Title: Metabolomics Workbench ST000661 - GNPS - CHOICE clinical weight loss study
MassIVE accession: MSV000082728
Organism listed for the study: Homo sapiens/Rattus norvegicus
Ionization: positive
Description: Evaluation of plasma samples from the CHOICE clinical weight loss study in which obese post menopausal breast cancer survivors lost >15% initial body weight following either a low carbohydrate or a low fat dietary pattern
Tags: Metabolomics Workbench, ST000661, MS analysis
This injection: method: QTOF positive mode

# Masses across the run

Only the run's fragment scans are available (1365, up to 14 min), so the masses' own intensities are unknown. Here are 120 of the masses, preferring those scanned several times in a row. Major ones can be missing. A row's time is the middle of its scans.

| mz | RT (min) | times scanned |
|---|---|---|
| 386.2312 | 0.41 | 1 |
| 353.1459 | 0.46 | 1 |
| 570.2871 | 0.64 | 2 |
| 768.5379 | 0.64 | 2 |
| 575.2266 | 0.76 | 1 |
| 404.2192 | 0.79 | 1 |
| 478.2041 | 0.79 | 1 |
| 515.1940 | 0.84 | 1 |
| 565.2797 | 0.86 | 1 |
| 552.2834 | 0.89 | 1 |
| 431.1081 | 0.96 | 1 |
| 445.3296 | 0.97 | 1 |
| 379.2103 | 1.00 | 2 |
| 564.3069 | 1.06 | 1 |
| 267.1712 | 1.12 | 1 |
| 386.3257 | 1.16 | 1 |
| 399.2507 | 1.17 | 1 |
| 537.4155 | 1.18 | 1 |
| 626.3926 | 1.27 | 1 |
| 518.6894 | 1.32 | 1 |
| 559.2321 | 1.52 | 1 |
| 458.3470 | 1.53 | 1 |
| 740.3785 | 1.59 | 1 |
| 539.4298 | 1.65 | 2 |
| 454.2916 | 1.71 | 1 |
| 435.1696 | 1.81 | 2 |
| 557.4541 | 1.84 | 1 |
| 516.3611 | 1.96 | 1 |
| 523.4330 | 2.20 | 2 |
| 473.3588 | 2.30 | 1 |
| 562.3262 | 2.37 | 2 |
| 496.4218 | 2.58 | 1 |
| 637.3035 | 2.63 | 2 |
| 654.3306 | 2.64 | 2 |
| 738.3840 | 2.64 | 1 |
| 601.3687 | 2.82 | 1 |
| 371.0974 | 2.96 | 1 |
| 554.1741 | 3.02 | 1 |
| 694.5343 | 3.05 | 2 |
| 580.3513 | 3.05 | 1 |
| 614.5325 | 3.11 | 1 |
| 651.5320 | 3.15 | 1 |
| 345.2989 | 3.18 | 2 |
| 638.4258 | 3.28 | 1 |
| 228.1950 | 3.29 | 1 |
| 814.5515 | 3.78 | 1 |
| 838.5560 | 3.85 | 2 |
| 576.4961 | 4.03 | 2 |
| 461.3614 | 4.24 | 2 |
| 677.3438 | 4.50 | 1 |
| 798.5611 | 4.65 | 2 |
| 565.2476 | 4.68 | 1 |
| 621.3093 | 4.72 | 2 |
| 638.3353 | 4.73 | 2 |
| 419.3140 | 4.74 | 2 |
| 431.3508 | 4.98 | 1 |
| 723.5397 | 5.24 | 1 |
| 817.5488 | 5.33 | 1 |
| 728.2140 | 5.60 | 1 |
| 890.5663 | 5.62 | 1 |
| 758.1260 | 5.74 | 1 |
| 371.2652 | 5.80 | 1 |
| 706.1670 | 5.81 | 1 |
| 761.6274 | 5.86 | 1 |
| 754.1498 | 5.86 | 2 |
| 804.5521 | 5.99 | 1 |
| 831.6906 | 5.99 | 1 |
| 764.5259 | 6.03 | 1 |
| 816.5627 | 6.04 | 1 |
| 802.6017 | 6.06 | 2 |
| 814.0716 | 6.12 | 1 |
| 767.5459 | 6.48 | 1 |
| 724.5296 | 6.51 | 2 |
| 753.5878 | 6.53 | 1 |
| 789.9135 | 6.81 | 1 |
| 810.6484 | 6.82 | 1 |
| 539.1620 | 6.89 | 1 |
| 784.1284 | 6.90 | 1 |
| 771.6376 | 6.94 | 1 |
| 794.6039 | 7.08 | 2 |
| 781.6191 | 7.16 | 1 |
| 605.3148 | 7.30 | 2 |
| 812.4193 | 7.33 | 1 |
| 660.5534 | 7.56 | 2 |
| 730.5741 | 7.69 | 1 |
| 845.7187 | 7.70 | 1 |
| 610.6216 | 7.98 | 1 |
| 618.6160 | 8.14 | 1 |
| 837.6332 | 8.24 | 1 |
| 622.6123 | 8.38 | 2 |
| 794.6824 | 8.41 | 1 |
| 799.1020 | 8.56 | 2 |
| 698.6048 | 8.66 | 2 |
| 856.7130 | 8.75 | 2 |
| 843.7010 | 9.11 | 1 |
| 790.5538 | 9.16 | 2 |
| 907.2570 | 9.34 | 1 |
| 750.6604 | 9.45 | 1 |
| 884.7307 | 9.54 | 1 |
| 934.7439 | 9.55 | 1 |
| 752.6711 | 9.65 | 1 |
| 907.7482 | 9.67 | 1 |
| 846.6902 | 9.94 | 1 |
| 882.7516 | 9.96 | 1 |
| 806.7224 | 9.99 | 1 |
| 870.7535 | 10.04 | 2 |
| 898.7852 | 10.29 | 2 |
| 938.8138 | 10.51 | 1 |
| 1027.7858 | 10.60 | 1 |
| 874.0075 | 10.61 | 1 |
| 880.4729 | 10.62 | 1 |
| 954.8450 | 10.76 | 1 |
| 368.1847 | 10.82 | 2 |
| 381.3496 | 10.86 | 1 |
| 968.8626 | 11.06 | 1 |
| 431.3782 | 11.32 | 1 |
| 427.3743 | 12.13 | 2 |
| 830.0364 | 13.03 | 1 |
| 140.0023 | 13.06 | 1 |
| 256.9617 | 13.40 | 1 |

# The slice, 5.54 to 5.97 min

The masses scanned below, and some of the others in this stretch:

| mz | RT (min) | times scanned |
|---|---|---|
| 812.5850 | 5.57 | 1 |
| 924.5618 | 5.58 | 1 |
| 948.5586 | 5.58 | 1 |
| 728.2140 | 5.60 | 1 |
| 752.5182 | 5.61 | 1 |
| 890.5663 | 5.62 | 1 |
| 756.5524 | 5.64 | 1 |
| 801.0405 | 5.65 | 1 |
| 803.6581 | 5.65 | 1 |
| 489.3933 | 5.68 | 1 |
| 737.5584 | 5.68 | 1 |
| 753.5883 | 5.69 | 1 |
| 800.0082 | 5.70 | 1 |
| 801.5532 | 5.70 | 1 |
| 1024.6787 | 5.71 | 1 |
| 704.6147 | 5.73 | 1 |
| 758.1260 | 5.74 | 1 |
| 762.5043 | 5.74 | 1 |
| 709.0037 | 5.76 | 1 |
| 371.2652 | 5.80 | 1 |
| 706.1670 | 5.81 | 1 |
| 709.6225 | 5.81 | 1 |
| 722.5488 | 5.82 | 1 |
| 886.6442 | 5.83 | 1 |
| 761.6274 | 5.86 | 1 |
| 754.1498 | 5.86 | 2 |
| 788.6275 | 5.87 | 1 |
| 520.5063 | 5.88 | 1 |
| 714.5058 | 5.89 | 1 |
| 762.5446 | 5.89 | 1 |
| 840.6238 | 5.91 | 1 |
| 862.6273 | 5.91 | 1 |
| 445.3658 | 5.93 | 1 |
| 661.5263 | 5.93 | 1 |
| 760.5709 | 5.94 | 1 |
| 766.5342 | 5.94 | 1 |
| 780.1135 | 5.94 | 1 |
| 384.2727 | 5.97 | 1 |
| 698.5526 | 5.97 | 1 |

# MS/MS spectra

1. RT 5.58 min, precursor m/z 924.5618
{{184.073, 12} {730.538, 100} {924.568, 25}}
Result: Tentative composition C47H84NNaO13P+. This ion alone may not settle the call.

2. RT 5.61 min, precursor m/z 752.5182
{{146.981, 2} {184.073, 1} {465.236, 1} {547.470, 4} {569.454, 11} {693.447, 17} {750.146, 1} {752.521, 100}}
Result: Ion C40H76NNaO8P+, likely [M+Na]+ of C40H76NO8P; structure open. Likely class: Glycerophospholipids.

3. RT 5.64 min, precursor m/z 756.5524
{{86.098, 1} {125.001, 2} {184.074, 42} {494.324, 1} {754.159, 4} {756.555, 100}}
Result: Fragments are those of a phosphatidylcholine. Mass fits PC 34:3, C42H78NO8P, as [M+H]+.

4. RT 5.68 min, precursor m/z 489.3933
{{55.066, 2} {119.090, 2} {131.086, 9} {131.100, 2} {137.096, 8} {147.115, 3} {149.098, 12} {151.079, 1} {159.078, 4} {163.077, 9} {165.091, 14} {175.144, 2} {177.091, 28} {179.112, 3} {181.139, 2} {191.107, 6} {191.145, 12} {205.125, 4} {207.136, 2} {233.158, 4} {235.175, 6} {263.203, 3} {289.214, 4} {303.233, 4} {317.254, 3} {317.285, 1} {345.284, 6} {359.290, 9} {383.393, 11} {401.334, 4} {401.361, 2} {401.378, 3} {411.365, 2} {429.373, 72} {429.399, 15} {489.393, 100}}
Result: Tentative composition C31H53O4+. Likely class: Prenol lipids. This scan alone may not settle the call.

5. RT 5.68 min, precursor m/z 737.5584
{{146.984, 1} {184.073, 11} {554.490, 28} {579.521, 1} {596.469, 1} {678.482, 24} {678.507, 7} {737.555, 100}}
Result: Ion C40H79N2NaO6P+, likely [M+Na]+ of C40H79N2O6P; structure open.

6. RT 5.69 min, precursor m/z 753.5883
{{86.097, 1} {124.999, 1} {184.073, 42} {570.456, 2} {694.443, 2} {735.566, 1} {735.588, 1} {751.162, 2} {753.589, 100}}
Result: Ion C43H82N2O6P+, likely [M+H]+ of C43H81N2O6P; structure open.

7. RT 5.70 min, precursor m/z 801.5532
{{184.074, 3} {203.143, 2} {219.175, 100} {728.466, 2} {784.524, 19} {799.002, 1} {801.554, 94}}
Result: Tentatively Irganox 3114, CC(C)(C)c1cc(Cn2c(=O)n(Cc3cc(C(C)(C)C)c(O)c(C(C)(C)C)c3)c(=O)n(Cc3cc(C(C)(C)C)c(O)c(C(C)(C)C)c3)c2=O)cc(C(C)(C)C)c1O (C48H69N3O6, [M+NH4]+). Likely class: Benzene and substituted derivatives.
Ranked candidates for C48H69N3O6 [M+NH4]+: Irganox 3114, CC(C)(C)c1cc(Cn2c(=O)n(Cc3cc(C(C)(C)C)c(O)c(C(C)(C)C)c3)c(=O)n(Cc3cc(C(C)(C)C)c(O)c(C(C)(C)C)c3)c2=O)cc(C(C)(C)C)c1O 0.65 | not listed 0.35

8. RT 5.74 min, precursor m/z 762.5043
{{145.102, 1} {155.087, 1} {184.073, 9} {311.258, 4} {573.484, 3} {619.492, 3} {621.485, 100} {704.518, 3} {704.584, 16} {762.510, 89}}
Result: Ion formula C43H73NO8P+; adduct and structure open.

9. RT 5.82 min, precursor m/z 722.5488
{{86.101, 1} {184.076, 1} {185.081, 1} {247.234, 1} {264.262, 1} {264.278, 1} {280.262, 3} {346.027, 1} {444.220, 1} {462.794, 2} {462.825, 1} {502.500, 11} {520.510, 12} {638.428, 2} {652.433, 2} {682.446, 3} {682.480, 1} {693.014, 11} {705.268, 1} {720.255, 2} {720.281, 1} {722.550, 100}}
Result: Likely the lipid PC O-34:4 (C42H78NO7P, [M+H-H2O]+). This scan alone may not settle the call.

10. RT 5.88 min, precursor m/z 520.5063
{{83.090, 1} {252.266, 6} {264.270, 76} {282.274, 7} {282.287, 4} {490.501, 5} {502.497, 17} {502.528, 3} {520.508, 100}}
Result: Ion formula C34H66NO2+; adduct and structure open. Likely class: Sphingolipids.

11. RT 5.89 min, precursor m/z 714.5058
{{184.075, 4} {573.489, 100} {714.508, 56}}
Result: Ion formula C39H73NO8P+; adduct and structure open. Likely class: Glycerophospholipids. This scan alone may not settle the call.

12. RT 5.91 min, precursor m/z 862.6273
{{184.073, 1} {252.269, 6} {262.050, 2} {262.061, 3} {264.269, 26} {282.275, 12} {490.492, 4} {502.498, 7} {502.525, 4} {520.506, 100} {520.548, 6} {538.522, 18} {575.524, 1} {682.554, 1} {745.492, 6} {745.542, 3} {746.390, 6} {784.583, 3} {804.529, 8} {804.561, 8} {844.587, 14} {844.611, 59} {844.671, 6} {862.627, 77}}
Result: Ion formula C46H88NO13+; adduct and structure open. This scan alone may not settle the call.

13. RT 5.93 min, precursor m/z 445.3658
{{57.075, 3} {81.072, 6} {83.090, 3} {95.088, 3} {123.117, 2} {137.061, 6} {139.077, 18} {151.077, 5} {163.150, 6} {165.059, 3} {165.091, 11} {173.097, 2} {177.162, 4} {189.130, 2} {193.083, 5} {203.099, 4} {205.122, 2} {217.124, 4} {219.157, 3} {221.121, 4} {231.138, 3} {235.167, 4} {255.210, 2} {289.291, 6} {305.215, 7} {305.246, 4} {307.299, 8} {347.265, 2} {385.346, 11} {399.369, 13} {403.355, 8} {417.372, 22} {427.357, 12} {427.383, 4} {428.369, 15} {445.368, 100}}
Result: Ion formula C29H49O3+; adduct and structure open. This scan alone may not settle the call.

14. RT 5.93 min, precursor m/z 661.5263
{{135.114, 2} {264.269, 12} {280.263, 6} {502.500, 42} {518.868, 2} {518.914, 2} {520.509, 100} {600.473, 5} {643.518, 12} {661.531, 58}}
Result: Likely the lipid PE-Cer 34:1;O2 (C36H73N2O6P, [M+H]+).

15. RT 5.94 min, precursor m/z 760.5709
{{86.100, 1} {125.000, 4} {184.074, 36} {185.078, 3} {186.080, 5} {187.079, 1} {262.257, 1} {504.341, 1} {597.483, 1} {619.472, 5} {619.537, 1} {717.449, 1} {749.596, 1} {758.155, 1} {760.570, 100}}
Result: A weak lead: PC 34:2, C42H80NO8P, [M+H]+. What was isolated is the M+2 isotope of that ion.

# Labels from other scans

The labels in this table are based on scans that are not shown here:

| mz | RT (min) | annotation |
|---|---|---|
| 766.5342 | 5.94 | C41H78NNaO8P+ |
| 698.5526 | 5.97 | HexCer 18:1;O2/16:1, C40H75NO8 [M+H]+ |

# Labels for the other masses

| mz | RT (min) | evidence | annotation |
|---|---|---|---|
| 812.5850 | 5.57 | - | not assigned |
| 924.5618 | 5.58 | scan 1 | tentatively C47H84NNaO13P+ |
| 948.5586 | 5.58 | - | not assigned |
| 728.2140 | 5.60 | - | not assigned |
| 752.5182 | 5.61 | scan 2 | probably C40H76NO8P [M+Na]+ |
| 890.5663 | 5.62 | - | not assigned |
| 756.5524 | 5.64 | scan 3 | PC 34:3, C42H78NO8P [M+H]+ |
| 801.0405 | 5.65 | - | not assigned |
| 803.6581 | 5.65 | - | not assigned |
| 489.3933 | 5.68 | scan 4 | tentatively C31H53O4+ |
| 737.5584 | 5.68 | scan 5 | probably C40H79N2O6P [M+Na]+ |
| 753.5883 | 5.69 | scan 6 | probably C43H81N2O6P [M+H]+ |
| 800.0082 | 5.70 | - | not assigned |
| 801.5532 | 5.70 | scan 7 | tentatively Irganox 3114, C48H69N3O6 [M+NH4]+, usually a lab contaminant |
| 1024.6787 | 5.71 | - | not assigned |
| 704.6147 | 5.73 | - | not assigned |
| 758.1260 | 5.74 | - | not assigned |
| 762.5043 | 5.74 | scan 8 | probably C43H73NO8P+ |
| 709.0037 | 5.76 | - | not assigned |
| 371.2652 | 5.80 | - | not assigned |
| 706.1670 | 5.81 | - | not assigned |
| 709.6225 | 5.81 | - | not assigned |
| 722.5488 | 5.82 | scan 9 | likely PC O-34:4, C42H78NO7P [M+H-H2O]+ |
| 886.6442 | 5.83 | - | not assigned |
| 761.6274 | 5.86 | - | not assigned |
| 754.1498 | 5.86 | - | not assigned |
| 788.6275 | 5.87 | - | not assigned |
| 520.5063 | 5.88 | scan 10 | C34H66NO2+ |
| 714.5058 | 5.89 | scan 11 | probably C39H73NO8P+ |
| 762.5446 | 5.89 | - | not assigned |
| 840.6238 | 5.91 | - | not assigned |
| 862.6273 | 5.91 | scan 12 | probably C46H88NO13+ |
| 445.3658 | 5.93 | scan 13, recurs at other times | probably C29H49O3+ (perhaps background, or a peak's tail) |
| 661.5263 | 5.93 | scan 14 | likely PE-Cer 34:1;O2, C36H73N2O6P [M+H]+ |
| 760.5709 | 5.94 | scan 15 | perhaps an isotope peak of C42H81NO8P+ |
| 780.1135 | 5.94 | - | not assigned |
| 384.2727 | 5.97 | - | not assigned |